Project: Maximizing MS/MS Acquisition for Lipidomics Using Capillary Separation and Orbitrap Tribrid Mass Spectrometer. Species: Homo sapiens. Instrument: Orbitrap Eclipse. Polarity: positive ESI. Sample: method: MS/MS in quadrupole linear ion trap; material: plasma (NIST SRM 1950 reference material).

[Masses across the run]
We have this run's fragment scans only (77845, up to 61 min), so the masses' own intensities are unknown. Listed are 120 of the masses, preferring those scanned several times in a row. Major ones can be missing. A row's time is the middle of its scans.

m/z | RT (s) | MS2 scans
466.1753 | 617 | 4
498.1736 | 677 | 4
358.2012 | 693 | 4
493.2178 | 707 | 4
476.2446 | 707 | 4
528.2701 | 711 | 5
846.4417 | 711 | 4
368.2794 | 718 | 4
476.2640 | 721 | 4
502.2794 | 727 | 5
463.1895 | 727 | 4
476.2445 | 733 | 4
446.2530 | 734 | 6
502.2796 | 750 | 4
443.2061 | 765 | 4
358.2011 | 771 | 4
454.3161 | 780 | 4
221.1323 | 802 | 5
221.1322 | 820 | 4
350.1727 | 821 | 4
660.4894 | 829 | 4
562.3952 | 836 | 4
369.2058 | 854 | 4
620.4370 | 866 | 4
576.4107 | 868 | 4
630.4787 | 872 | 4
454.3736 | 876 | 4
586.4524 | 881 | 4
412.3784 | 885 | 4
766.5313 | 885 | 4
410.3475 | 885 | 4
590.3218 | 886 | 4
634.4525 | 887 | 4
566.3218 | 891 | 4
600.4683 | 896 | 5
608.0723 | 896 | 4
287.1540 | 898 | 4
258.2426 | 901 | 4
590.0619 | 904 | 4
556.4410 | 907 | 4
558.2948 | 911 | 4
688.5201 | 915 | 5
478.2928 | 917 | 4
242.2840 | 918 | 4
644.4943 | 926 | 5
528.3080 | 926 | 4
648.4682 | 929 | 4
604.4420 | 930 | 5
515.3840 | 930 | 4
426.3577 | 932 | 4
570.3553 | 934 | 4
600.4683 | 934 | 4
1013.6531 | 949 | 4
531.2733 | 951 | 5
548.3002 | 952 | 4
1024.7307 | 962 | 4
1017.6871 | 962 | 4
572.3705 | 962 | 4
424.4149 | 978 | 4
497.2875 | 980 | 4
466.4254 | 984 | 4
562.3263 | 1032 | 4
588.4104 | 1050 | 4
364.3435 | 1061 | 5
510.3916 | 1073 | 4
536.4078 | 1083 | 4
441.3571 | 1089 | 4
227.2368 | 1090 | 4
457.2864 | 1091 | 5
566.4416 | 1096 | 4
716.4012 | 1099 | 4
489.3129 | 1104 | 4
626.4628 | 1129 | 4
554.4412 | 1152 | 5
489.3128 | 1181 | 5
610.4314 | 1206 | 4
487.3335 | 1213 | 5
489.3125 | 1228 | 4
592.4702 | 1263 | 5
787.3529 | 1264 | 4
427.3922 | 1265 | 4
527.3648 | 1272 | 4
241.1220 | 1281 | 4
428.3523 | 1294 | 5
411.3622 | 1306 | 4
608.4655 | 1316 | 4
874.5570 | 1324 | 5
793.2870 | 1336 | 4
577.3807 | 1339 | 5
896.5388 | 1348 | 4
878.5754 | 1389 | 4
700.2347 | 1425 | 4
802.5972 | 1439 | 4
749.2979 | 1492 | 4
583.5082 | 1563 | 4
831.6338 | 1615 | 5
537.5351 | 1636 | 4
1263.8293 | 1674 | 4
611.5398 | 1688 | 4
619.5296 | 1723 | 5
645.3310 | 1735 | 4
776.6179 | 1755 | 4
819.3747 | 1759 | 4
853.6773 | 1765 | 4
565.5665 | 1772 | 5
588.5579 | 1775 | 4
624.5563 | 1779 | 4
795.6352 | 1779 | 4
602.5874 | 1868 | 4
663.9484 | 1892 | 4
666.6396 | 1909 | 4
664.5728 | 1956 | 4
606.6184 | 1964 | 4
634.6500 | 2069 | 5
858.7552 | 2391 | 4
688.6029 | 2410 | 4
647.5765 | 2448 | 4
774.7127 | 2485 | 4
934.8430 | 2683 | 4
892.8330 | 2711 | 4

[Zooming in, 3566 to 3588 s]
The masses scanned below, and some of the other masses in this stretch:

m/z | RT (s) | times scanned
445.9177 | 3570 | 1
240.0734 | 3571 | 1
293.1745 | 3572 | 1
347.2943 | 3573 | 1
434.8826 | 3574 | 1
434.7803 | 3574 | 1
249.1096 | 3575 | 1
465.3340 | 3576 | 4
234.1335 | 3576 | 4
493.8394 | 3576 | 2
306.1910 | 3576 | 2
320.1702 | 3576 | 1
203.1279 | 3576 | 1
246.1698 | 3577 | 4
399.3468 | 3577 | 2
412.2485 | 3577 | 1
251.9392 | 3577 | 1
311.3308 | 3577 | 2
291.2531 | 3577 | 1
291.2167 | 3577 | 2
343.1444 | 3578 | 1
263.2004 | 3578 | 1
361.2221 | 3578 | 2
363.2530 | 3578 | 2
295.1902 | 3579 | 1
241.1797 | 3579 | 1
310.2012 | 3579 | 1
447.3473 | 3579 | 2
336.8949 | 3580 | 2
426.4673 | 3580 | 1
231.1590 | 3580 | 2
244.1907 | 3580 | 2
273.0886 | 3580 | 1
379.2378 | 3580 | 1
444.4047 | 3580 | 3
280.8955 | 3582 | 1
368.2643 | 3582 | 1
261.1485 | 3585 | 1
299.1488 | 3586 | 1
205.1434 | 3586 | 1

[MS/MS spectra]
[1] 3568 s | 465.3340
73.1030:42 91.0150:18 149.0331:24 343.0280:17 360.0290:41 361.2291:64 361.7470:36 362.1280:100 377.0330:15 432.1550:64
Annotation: Unassigned.

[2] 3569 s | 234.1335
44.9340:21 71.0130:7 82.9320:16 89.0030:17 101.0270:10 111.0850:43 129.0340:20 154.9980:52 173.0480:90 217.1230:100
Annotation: Composition C10H20NO5+; not identified further. A better scan would help confirm this. Much of the strong signal is not assigned to this ion.

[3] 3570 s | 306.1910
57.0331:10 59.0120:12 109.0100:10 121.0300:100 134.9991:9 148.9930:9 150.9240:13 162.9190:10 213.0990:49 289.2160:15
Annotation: Tentative composition C14H28NO6+. A better scan would help confirm this. Much of the strong signal is not assigned to this ion.

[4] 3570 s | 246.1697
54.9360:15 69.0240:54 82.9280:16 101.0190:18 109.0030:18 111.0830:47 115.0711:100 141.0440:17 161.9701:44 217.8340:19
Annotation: Tentative composition C12H24NO4+. Much of the strong signal is not assigned to this ion.

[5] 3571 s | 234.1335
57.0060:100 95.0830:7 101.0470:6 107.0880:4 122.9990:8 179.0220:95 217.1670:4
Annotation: Composition C10H20NO5+; not identified further. A better scan would help confirm this. Much of the strong signal is not assigned to this ion.

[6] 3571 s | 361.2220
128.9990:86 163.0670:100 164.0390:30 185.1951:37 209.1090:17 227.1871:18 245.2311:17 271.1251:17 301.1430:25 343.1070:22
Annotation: No confident match or formula.

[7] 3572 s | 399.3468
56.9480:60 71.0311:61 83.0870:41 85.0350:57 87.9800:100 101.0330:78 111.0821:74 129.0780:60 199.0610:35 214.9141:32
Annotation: Tentative composition C24H47O4+. Much of the strong signal is not assigned to this ion.

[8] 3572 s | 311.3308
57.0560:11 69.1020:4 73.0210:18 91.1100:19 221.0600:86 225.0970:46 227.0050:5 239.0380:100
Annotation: Reads as siloxane background ion. A better scan would help confirm this.

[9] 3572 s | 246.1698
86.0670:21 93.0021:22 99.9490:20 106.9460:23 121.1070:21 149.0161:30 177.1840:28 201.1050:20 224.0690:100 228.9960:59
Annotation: Tentative composition C12H24NO4+. Much of the strong signal is not assigned to this ion.

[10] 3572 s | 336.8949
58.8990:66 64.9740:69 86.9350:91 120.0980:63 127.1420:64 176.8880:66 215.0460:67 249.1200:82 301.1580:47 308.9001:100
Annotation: Mass differences fit CO to 308.9001.

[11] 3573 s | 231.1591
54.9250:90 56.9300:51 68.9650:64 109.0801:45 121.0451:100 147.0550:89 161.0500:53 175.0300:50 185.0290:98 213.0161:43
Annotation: Tentative composition C12H23O4+. Much of the strong signal is not assigned to this ion.

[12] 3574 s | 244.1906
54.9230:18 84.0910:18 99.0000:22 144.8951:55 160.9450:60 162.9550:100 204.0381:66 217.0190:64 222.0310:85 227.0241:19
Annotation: Tentative composition C13H26NO3+. Much of the strong signal is not assigned to this ion.

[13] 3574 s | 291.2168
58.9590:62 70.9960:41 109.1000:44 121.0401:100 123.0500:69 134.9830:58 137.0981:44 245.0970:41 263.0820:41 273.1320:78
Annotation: No confident match or formula.

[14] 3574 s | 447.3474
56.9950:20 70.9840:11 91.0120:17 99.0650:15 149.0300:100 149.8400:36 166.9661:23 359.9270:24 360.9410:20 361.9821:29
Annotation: Tentative composition C28H47O4+. A better scan would help confirm this. Much of the strong signal is not assigned to this ion.

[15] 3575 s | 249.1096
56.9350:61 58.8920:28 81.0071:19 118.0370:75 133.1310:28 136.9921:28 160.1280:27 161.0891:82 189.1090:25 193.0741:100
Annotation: Composition C12H18NaO4+; not identified further. Another ion of the same compound would help confirm this. Much of the strong signal is not assigned to this ion.

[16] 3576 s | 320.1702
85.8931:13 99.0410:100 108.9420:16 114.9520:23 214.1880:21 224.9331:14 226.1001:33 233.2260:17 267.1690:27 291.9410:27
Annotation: Tentative composition C14H26NO7+. Another ion of the same compound would help confirm this. Much of the strong signal is not assigned to this ion.

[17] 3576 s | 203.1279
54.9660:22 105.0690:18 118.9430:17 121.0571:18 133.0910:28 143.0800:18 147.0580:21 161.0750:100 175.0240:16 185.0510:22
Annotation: Tentative composition C10H19O4+. Much of the strong signal is not assigned to this ion.

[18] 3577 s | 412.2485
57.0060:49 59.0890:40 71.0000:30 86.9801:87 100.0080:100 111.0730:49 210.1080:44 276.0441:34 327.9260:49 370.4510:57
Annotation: Tentative composition C25H34NO4+. Much of the strong signal is not assigned to this ion.

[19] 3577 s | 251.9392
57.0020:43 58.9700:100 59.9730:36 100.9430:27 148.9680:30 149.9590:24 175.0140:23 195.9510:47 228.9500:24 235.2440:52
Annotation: Unknown.

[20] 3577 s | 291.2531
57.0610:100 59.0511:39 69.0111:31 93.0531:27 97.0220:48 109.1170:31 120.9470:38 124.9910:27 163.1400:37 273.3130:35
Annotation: Unknown.

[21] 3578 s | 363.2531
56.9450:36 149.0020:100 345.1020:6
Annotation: Tentative composition C22H35O4+. Much of the strong signal is not assigned to this ion.

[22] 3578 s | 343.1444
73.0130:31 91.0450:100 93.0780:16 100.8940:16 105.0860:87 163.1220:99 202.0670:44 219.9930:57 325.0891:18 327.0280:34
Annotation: Unassigned.

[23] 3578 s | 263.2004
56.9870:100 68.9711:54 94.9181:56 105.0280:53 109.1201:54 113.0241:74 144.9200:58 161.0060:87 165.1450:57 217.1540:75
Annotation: Tentative composition C17H27O2+. Much of the strong signal is not assigned to this ion.

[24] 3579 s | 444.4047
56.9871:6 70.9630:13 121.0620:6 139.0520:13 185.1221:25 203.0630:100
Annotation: Ion C26H54NO4+, likely [M+NH4]+ of C26H50O4; structure open. Much of the strong signal is not assigned to this ion.

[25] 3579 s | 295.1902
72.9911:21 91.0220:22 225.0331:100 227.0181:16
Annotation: Reads as siloxane background ion. A better scan would help confirm this.

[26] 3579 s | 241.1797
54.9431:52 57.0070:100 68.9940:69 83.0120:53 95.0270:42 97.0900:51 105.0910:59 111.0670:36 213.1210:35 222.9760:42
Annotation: Not annotated.

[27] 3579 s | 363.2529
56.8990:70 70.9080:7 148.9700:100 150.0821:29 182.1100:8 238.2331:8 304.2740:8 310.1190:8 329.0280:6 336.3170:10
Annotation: Tentative composition C22H35O4+. Much of the strong signal is not assigned to this ion.

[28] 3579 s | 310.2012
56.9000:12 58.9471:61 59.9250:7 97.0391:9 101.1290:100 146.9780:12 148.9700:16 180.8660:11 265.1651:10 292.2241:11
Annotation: Tentative composition C17H28NO4+. Much of the strong signal is not assigned to this ion.

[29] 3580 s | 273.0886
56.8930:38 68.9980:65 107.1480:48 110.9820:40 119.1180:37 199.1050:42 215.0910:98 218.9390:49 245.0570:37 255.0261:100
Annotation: Mass differences fit C2H4 to 245.0570.

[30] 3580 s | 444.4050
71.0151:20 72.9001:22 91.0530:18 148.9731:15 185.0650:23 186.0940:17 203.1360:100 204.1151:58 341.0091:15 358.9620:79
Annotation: Tentative composition C26H54NO4+. A better scan would help confirm this. Much of the strong signal is not assigned to this ion.

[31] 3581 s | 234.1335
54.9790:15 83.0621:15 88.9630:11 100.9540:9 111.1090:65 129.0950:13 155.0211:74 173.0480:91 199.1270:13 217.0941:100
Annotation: Tentative composition C10H20NO5+. Much of the strong signal is not assigned to this ion.

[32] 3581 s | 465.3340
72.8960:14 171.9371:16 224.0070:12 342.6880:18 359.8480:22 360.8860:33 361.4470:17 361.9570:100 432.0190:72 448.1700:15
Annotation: Tentative composition C26H50KO4+. Another ion of the same compound would help confirm this. Much of the strong signal is not assigned to this ion.

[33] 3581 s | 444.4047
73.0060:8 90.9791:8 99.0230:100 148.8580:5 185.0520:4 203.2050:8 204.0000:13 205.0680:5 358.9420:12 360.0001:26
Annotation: Tentative composition C26H54NO4+.

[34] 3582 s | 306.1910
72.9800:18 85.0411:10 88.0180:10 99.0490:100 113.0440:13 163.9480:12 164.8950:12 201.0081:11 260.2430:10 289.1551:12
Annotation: Tentative composition C14H28NO6+. A better scan would help confirm this. Much of the strong signal is not assigned to this ion.

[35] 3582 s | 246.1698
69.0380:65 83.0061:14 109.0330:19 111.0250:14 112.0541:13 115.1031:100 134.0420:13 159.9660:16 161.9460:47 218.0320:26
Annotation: Tentative composition C12H24NO4+. Much of the strong signal is not assigned to this ion.

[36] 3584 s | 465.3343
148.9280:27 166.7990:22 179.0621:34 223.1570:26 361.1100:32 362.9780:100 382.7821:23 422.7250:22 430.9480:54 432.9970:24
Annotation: Tentative composition C26H50KO4+. Another ion of the same compound would help confirm this. Much of the strong signal is not assigned to this ion.

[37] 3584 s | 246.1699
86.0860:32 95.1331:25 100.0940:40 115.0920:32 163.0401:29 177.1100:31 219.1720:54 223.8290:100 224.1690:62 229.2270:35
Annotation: Tentative composition C12H24NO4+. Much of the strong signal is not assigned to this ion.

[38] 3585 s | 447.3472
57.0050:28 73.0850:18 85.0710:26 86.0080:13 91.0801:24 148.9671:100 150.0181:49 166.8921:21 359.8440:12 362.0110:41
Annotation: Tentative composition C28H47O4+. Much of the strong signal is not assigned to this ion.

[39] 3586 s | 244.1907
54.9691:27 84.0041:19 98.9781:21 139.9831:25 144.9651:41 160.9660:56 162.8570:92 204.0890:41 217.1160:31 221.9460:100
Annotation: Tentative composition C13H26NO3+. Much of the strong signal is not assigned to this ion.

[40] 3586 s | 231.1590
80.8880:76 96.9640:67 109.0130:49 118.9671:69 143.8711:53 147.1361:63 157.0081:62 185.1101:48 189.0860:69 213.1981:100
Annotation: Tentative composition C12H23O4+. A better scan would help confirm this.

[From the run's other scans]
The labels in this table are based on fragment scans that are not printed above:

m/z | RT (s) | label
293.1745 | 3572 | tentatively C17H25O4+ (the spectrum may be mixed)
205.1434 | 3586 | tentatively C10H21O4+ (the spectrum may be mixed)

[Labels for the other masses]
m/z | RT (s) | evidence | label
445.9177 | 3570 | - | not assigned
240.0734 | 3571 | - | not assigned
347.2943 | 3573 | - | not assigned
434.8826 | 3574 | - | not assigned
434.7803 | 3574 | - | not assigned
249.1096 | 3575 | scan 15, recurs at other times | probably C12H18NaO4+ (the spectrum may be mixed) (perhaps background, or a peak's tail)
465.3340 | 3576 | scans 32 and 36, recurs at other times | tentatively C26H50KO4+ (the spectrum may be mixed) (perhaps background, or a peak's tail)
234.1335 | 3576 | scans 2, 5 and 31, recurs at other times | probably C10H20NO5+ (the spectrum may be mixed) (perhaps background, or a peak's tail)
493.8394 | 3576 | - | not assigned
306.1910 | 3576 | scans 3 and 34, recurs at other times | tentatively C14H28NO6+ (the spectrum may be mixed) (perhaps background, or a peak's tail)
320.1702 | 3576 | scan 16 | tentatively C14H26NO7+ (the spectrum may be mixed)
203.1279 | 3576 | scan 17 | tentatively C10H19O4+ (the spectrum may be mixed)
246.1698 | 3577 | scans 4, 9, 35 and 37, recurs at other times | tentatively C12H24NO4+ (the spectrum may be mixed) (perhaps background, or a peak's tail)
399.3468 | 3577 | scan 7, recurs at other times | tentatively C24H47O4+ (the spectrum may be mixed) (perhaps background, or a peak's tail)
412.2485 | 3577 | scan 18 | tentatively C25H34NO4+ (the spectrum may be mixed)
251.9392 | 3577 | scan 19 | not assigned
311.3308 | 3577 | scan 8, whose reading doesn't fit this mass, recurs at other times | not assigned (perhaps background, or a peak's tail)
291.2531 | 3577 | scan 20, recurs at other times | not assigned (perhaps background, or a peak's tail)
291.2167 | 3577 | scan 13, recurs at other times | not assigned (perhaps background, or a peak's tail)
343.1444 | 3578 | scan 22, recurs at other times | not assigned (perhaps background, or a peak's tail)
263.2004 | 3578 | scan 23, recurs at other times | tentatively C17H27O2+ (the spectrum may be mixed) (perhaps background, or a peak's tail)
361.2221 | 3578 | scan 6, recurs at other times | not assigned (perhaps background, or a peak's tail)
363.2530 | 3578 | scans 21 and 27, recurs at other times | tentatively C22H35O4+ (the spectrum may be mixed) (perhaps background, or a peak's tail)
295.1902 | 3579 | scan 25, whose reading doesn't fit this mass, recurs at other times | not assigned (perhaps background, or a peak's tail)
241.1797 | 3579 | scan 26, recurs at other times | not assigned (perhaps background, or a peak's tail)
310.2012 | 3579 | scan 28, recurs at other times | tentatively C17H28NO4+ (the spectrum may be mixed) (perhaps background, or a peak's tail)
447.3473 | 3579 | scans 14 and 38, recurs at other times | tentatively C28H47O4+ (the spectrum may be mixed) (perhaps background, or a peak's tail)
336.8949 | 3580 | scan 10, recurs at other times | not assigned (perhaps background, or a peak's tail)
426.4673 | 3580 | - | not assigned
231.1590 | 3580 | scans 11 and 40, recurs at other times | tentatively C12H23O4+ (the spectrum may be mixed) (perhaps background, or a peak's tail)
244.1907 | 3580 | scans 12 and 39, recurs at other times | tentatively C13H26NO3+ (the spectrum may be mixed) (perhaps background, or a peak's tail)
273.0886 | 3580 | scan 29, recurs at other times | not assigned (perhaps background, or a peak's tail)
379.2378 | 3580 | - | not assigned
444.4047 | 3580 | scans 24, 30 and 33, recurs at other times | probably C26H50O4 [M+NH4]+ (the spectrum may be mixed) (perhaps background, or a peak's tail)
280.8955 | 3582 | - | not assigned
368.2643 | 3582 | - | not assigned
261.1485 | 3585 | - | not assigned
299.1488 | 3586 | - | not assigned